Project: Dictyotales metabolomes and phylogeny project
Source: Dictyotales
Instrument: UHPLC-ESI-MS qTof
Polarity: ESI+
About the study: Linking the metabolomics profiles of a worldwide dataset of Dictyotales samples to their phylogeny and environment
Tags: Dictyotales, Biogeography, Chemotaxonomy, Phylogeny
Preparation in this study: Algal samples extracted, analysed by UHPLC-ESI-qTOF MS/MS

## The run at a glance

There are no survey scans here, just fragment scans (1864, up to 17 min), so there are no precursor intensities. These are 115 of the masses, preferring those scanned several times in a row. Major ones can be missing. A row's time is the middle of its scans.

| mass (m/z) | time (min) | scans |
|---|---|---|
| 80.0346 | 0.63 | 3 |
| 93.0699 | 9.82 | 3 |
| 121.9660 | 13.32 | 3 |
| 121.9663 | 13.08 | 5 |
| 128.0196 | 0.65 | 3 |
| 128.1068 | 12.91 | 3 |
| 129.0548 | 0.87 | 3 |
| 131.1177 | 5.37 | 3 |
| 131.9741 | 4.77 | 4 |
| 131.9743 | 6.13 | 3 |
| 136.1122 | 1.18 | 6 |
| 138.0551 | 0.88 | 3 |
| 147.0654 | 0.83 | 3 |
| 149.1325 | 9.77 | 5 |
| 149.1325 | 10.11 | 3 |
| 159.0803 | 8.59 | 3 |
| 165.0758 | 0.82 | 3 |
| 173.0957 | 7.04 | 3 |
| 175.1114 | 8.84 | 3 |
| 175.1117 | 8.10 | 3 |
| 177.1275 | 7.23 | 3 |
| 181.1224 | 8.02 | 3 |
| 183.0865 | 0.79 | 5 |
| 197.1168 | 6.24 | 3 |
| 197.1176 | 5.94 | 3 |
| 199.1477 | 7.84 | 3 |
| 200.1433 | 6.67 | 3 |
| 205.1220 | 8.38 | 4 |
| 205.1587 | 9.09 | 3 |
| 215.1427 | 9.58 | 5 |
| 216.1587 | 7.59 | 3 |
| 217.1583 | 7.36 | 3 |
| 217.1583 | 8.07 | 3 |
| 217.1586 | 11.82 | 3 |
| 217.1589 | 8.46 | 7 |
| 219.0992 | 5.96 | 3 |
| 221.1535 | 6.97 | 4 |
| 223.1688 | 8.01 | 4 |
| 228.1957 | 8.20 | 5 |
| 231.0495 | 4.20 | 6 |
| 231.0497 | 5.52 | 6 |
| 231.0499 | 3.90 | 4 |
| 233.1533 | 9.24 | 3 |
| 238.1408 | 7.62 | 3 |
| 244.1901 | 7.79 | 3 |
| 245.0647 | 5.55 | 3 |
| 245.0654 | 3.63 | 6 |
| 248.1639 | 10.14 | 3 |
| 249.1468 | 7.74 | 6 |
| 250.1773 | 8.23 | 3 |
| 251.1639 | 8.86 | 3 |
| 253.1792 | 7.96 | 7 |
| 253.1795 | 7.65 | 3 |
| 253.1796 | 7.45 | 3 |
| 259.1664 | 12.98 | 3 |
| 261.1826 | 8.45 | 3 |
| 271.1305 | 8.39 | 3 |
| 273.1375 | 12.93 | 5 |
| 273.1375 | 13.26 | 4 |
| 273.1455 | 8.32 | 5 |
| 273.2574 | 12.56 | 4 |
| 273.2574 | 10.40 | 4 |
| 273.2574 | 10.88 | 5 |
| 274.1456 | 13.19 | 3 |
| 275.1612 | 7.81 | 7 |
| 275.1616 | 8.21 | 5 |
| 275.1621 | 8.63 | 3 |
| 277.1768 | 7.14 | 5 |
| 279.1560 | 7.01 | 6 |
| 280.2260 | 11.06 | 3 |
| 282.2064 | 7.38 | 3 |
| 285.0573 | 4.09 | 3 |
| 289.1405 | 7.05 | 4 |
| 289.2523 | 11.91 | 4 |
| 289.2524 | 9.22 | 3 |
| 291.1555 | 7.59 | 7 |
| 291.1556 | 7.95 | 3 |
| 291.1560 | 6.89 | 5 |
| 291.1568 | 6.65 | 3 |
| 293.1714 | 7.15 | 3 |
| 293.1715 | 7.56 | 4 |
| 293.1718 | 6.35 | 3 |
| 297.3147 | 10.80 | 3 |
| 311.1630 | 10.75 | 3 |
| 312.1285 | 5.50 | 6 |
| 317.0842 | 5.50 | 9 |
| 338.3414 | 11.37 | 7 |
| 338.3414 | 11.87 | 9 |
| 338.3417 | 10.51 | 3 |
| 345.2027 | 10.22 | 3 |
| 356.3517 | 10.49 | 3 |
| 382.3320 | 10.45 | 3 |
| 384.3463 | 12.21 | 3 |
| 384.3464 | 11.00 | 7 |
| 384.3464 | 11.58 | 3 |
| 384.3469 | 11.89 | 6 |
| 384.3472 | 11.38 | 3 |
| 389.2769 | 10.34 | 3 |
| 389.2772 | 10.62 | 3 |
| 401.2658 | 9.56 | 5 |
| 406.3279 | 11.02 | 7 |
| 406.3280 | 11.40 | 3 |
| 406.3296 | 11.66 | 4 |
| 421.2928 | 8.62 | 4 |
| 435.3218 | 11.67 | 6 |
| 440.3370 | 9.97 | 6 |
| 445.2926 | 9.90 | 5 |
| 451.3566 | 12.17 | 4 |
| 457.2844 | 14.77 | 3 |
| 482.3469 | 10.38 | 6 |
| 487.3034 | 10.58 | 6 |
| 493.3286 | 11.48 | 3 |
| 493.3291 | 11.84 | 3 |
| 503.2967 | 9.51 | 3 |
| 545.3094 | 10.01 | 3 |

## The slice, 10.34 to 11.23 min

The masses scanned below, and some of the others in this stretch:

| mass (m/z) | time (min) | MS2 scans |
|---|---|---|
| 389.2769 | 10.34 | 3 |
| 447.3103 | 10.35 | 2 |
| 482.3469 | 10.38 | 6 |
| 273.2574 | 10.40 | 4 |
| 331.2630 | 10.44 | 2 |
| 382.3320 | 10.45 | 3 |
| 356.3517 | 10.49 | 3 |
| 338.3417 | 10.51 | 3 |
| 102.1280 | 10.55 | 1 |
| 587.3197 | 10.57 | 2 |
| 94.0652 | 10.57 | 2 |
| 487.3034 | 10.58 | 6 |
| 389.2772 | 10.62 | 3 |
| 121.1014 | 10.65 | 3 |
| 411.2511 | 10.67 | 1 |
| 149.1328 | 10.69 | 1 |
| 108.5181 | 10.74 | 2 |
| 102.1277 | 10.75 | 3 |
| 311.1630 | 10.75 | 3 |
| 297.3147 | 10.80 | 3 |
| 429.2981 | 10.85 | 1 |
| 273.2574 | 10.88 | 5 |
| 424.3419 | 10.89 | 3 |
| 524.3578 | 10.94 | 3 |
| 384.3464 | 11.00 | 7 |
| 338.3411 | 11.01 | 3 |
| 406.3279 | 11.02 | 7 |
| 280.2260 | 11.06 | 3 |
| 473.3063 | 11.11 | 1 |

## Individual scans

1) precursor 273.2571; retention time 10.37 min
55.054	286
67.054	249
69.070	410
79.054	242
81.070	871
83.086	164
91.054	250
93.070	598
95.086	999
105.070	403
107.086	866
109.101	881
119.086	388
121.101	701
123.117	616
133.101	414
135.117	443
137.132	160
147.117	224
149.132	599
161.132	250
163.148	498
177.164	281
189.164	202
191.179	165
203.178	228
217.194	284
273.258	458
The ion is C20H33+. Confidence 1.00.
Annotated peaks:
  55.054 C4H7+
  67.054 C5H7+
  69.070 C5H9+
  79.054 C6H7+ (C14H26 lost)
  81.070 C6H9+ (C14H24 lost)
  83.086 C6H11+ (C14H22 lost)
  91.054 C7H7+ (C13H26 lost)
  93.070 C7H9+ (C13H24 lost)
  95.086 C7H11+ (C13H22 lost)
  105.070 C8H9+ (C12H24 lost)
  107.086 C8H11+ (C12H22 lost)
  109.101 C8H13+ (C12H20 lost)
  119.086 C9H11+ (C11H22 lost)
  121.101 C9H13+ (C11H20 lost)
  123.117 C9H15+ (C11H18 lost)
  133.101 C10H13+ (C10H20 lost)
  135.117 C10H15+ (C10H18 lost)
  137.132 C10H17+ (C10H16 lost)
  147.117 C11H15+ (C9H18 lost)
  149.132 C11H17+ (C9H16 lost)
  161.132 C12H17+ (C8H16 lost)
  163.148 C12H19+ (C8H14 lost)
  177.164 C13H21+ (C7H12 lost)
  189.164 C14H21+ (C6H12 lost)
  191.179 C14H23+ (C6H10 lost)
  203.178 C15H23+ (C5H10 lost)
  217.194 C16H25+ (C4H8 lost)
  273.258 C20H33+ (precursor)

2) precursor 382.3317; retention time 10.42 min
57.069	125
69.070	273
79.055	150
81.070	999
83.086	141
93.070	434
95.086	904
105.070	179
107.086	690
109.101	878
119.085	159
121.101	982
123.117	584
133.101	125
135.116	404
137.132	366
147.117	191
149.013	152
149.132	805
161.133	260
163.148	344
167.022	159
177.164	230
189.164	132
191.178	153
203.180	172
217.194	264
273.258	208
Tentative composition C23H44NO3+. Confidence 0.76.
Annotated peaks:
  57.069 C4H9+
  69.070 C5H9+
  79.055 C6H7+
  81.070 C6H9+
  83.086 C6H11+
  93.070 C7H9+
  95.086 C7H11+
  105.070 C8H9+
  107.086 C8H11+
  109.101 C8H13+
  119.085 C9H11+
  121.101 C9H13+
  123.117 C9H15+
  133.101 C10H13+
  135.116 C10H15+
  137.132 C10H17+
  147.117 C11H15+
  149.132 C11H17+
  161.133 C12H17+
  163.148 C12H19+
  177.164 C13H21+
  189.164 C14H21+
  273.258 C20H33+

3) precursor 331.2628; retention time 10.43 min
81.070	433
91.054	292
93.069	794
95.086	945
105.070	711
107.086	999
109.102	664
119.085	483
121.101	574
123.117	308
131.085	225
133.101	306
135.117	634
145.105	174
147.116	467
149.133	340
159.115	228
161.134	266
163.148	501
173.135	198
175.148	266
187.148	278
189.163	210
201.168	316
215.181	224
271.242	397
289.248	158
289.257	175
The ion is C22H35O2+. Confidence 1.00. Class: Fatty Acyls.
Annotated peaks:
  81.070 C6H9+
  91.054 C7H7+
  93.069 C7H9+
  95.086 C7H11+
  105.070 C8H9+
  107.086 C8H11+
  119.085 C9H11+
  121.101 C9H13+
  123.117 C9H15+
  131.085 C10H11+
  133.101 C10H13+ (C12H22O2 lost)
  135.117 C10H15+ (C12H20O2 lost)
  147.116 C11H15+ (C11H20O2 lost)
  149.133 C11H17+ (C11H18O2 lost)
  163.148 C12H19+ (C10H16O2 lost)
  175.148 C13H19+ (C9H16O2 lost)
  187.148 C14H19+ (C8H16O2 lost)
  189.163 C14H21+ (C8H14O2 lost)
  271.242 C20H31+ (C2H4O2 lost)

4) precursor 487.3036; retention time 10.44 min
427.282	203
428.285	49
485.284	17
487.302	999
Tentative composition C27H44NaO6+. Another ion of the same compound would help confirm this. Confidence 0.71.
Annotated peaks:
  427.282 C25H40NaO4+ (C2H4O2 lost)
  487.302 C27H44NaO6+ (precursor)

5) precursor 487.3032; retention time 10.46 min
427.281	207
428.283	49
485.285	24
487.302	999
C27H44NaO6+; most likely C27H44O6 as [M+Na]+. No structure assigned. Another ion of the same compound would help confirm this. Confidence 0.73.
Annotated peaks:
  427.281 C25H40NaO4+ (C2H4O2 lost)
  487.302 C27H44NaO6+ (precursor)

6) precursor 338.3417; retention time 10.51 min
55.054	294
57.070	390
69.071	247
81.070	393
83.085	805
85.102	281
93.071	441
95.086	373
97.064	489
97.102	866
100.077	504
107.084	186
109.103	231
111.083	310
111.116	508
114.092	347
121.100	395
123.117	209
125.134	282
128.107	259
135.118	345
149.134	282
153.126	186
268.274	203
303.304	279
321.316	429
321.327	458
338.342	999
C22H44NO+; most likely C22H43NO as [M+H]+. No structure assigned. Confidence 0.94. Class: Fatty Acyls.
Annotated peaks:
  55.054 C4H7+
  57.070 C4H9+
  69.071 C5H9+
  81.070 C6H9+
  83.085 C6H11+
  85.102 C6H13+
  93.071 C7H9+
  95.086 C7H11+
  97.064 C6H9O+
  97.102 C7H13+
  111.116 C8H15+
  114.092 C6H12NO+
  123.117 C9H15+
  128.107 C7H14NO+
  303.304 C22H39+ (H2O + NH3 lost)
  321.316 C22H41O+ (NH3 lost)
  338.342 C22H44NO+ (precursor)

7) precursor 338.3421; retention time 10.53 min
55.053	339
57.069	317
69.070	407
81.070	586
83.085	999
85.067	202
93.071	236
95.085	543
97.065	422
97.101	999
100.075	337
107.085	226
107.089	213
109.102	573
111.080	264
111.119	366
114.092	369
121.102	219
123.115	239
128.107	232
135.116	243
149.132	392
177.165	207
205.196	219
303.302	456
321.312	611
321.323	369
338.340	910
C22H44NO+; most likely C22H43NO as [M+H]+. No structure assigned. Confidence 0.94. Class: Fatty Acyls.
Annotated peaks:
  55.053 C4H7+
  57.069 C4H9+
  69.070 C5H9+
  81.070 C6H9+
  83.085 C6H11+
  93.071 C7H9+
  95.085 C7H11+
  97.065 C6H9O+
  97.101 C7H13+
  100.075 C5H10NO+
  107.085 C8H11+
  111.080 C7H11O+
  114.092 C6H12NO+
  128.107 C7H14NO+
  135.116 C10H15+
  149.132 C11H17+
  338.340 C22H44NO+ (precursor)

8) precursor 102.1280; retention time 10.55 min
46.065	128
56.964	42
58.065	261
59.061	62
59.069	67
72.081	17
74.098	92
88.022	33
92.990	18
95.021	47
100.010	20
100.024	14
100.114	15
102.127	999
[M+H]+ of C6H15N; best candidate, uncertain: Triethylamine, CCN(CC)CC. Confidence 0.64. Class: Organonitrogen compounds.
Annotated peaks:
  46.065 C2H8N+ (C4H8 lost)
  58.065 C3H8N+ (C3H8 lost)
  72.081 C4H10N+ (C2H6 lost)
  102.127 C6H16N+ (precursor)
Ranked candidates for C6H15N [M+H]+:
  64% Triethylamine, CCN(CC)CC
  36% none of these

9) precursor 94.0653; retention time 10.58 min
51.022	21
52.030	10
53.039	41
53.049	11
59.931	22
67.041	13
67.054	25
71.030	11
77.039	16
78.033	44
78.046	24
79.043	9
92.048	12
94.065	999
Tentative composition C6H8N+. Confidence 0.89.
Annotated peaks:
  51.022 C4H3+ (C2H5N lost)
  53.039 C4H5+ (C2H3N lost)
  67.054 C5H7+ (HCN lost)
  77.039 C6H5+ (NH3 lost)
  78.033 C5H4N+ (CH4 lost)
  78.046 C6H6+•
  94.065 C6H8N+ (precursor)

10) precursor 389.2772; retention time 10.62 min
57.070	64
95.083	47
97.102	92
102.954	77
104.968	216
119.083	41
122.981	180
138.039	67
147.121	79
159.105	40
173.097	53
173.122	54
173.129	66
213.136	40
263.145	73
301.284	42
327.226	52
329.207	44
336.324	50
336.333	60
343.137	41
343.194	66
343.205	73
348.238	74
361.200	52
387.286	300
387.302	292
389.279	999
Small ions: 97.102 C7H13+, 57.070 C4H9+. No formula scored well. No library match.

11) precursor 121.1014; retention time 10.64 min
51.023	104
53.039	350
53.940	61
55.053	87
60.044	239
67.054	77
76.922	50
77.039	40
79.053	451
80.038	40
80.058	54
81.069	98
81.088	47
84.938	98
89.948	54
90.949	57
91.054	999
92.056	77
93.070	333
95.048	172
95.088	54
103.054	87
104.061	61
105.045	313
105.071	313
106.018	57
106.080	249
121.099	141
The ion is C9H13+. A better scan would help confirm this. Confidence 0.94.
Annotated peaks:
  51.023 C4H3+ (C5H10 lost)
  53.039 C4H5+ (C5H8 lost)
  67.054 C5H7+ (C4H6 lost)
  77.039 C6H5+ (C3H8 lost)
  79.053 C6H7+ (C3H6 lost)
  81.069 C6H9+ (C3H4 lost)
  91.054 C7H7+ (C2H6 lost)
  93.070 C7H9+ (C2H4 lost)

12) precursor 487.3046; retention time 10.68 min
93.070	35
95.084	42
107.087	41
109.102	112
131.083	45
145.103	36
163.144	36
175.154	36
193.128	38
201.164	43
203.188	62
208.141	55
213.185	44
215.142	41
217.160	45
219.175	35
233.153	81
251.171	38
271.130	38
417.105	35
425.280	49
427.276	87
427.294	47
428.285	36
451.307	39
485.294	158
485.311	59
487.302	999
Tentative composition C29H43O6+.

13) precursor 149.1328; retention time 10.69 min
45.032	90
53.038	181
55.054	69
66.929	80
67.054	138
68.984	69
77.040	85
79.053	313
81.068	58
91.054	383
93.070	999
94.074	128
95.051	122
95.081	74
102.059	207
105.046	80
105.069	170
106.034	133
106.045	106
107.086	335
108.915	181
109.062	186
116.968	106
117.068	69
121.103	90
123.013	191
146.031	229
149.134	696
Neutral losses: C3H6 to 107.086, C4H8 to 93.070. Small ions: 105.069 C8H9+, 93.070 C7H9+, 91.054 C7H7+, 67.054 C5H7+, 55.054 C4H7+. No formula scored well. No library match.

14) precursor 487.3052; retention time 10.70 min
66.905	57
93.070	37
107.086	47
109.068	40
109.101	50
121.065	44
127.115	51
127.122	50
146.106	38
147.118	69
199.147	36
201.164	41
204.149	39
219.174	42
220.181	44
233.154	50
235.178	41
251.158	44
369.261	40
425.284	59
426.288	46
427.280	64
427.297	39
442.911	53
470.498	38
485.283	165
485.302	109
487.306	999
Small ions: 109.101 C8H13+, 107.086 C8H11+. No formula scored well. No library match.

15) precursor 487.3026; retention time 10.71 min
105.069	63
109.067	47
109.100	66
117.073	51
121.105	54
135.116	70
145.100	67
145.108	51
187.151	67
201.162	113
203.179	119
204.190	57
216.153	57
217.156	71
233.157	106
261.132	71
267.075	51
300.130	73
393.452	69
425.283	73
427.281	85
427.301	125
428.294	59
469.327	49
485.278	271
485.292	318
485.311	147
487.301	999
Small ions: 145.108 C5H13N4O+, 135.116 C10H15+. No formula scored well. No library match.

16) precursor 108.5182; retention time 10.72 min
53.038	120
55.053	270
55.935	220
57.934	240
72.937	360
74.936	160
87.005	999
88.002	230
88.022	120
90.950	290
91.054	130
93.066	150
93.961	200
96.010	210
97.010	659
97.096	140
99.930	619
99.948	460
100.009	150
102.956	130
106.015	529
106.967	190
No formula scored well. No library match.

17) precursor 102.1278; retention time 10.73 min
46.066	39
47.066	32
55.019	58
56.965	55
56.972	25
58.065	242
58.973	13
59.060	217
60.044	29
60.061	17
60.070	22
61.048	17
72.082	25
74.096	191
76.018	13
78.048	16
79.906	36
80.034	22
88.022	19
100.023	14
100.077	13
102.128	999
The ion is C6H16N+. A better scan would help confirm this.

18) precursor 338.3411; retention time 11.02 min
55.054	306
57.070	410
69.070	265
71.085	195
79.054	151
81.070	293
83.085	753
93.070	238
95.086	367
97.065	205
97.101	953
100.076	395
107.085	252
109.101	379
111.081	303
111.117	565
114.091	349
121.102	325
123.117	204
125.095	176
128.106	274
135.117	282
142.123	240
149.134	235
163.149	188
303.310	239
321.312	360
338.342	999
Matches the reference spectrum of FA 22:1 amide: C22H43NO, ion [M+H]+. (fatty acid amide).
Annotated peaks:
  55.054 C4H7+
  57.070 C4H9+
  69.070 C5H9+
  71.085 C5H11+
  79.054 C6H7+
  81.070 C6H9+
  83.085 C6H11+
  93.070 C7H9+
  95.086 C7H11+
  97.065 C6H9O+
  97.101 C7H13+
  100.076 C5H10NO+
  107.085 C8H11+
  109.101 C8H13+
  111.081 C7H11O+
  111.117 C8H15+
  114.091 C6H12NO+
  121.102 C9H13+
  123.117 C9H15+
  125.095 C8H13O+
  128.106 C7H14NO+
  135.117 C10H15+
  142.123 C8H16NO+ (C14H28 lost)
  163.149 C12H19+
  338.342 C22H44NO+ (precursor)

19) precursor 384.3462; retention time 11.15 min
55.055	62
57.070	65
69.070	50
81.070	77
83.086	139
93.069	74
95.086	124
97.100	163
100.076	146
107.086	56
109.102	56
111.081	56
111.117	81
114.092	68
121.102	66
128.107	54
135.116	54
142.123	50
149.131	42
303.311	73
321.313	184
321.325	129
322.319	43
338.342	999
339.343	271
C23H46NO3+; most likely C23H45NO3 as [M+H]+. No structure assigned. Confidence 0.98.
Annotated peaks:
  55.055 C4H7+
  57.070 C4H9+
  69.070 C5H9+
  81.070 C6H9+
  83.086 C6H11+
  93.069 C7H9+
  95.086 C7H11+
  97.100 C7H13+
  100.076 C5H10NO+
  107.086 C8H11+
  111.081 C7H11O+
  111.117 C8H15+
  114.092 C6H12NO+
  121.102 C9H13+
  128.107 C7H14NO+
  135.116 C10H15+
  142.123 C8H16NO+
  338.342 C22H44NO+ (CH2O2 lost)

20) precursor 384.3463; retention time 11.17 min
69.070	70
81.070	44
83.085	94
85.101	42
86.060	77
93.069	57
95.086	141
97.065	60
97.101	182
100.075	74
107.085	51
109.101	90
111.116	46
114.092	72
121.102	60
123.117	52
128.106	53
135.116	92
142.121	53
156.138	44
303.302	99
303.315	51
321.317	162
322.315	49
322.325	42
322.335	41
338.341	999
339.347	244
C23H46NO3+; most likely C23H45NO3 as [M+H]+. No structure assigned. Confidence 0.98.
Annotated peaks:
  69.070 C5H9+
  81.070 C6H9+
  83.085 C6H11+
  85.101 C6H13+
  86.060 C4H8NO+
  93.069 C7H9+
  95.086 C7H11+
  97.065 C6H9O+
  97.101 C7H13+
  100.075 C5H10NO+
  107.085 C8H11+
  109.101 C8H13+
  111.116 C8H15+
  121.102 C9H13+
  123.117 C9H15+
  128.106 C7H14NO+
  135.116 C10H15+
  156.138 C9H18NO+
  338.341 C22H44NO+ (CH2O2 lost)

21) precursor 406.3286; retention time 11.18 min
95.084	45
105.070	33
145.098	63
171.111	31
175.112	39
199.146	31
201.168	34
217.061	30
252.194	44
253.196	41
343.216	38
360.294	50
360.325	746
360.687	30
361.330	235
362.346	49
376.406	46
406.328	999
Elutes with scan 19, and the two masses fit one molecule, C23H45NO3, as [M+H]+ there and [M+Na]+ here. That would make the ion C23H45NNaO3+.

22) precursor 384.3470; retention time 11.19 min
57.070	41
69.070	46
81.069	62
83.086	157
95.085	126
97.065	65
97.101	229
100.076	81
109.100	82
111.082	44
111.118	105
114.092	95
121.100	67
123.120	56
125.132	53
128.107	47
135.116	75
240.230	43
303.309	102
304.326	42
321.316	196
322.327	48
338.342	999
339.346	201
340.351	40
C23H46NO3+; most likely C23H45NO3 as [M+H]+. No structure assigned. Confidence 0.98.
Annotated peaks:
  57.070 C4H9+
  69.070 C5H9+
  81.069 C6H9+
  83.086 C6H11+
  95.085 C7H11+
  97.065 C6H9O+
  97.101 C7H13+
  100.076 C5H10NO+
  109.100 C8H13+
  114.092 C6H12NO+
  125.132 C9H17+
  128.107 C7H14NO+
  135.116 C10H15+
  321.316 C22H41O+ (CH5NO2 lost)
  338.342 C22H44NO+ (CH2O2 lost)

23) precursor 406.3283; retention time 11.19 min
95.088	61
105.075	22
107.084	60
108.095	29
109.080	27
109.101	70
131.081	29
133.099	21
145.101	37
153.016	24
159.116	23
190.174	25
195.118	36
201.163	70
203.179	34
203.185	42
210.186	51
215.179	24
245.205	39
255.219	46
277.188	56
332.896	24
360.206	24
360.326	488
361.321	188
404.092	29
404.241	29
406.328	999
Appears at about the same time as scan 19, and the two masses fit one molecule, C23H45NO3, as [M+H]+ there and [M+Na]+ here. That would make the ion C23H45NNaO3+.

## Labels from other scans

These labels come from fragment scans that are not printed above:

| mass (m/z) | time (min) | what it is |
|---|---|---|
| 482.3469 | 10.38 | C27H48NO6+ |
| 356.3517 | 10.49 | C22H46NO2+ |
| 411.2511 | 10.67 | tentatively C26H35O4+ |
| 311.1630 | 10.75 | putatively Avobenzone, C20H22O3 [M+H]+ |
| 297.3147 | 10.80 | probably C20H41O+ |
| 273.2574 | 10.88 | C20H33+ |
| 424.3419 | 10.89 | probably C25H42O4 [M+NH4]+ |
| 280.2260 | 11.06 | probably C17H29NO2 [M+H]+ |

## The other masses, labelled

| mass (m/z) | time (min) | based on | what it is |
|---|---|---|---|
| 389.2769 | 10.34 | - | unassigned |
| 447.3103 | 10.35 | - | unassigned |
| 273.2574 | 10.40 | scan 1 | C20H33+ |
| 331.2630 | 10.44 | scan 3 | C22H35O2+ |
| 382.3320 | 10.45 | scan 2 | tentatively C23H44NO3+ |
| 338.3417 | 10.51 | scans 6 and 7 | probably C22H43NO [M+H]+ |
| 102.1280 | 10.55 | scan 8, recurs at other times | tentatively Triethylamine, C6H15N [M+H]+, usually a lab contaminant (perhaps background, or a peak's tail) |
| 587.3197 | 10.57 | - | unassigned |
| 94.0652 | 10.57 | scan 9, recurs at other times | tentatively C6H8N+ (perhaps background, or a peak's tail) |
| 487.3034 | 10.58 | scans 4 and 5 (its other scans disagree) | probably C27H44O6 [M+Na]+ |
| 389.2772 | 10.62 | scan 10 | unassigned |
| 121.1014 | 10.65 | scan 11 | probably C9H13+ |
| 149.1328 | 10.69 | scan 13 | unassigned |
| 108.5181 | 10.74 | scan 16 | unassigned |
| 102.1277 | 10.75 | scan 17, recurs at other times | probably C6H16N+ (perhaps background, or a peak's tail) |
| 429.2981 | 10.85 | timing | probably [M+Na]+ of the molecule that gives 424.3419 (C25H42O4) |
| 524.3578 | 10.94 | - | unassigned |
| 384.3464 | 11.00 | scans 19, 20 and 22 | probably C23H45NO3 [M+H]+ |
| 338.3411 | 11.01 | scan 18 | putatively FA 22:1 amide, C22H43NO [M+H]+, usually a lab contaminant |
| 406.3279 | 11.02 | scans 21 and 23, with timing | probably [M+Na]+ of the molecule that gives 384.3464 (C23H45NO3) |
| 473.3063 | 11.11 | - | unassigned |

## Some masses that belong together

- At 10.89 min, 2 masses probably come from one molecule, C25H42O4: 424.3419 [M+NH4]+ and 429.2981 [M+Na]+.
- At 11.00 min, 2 masses probably come from one molecule, C23H45NO3: 384.3464 [M+H]+ and 406.3279 [M+Na]+.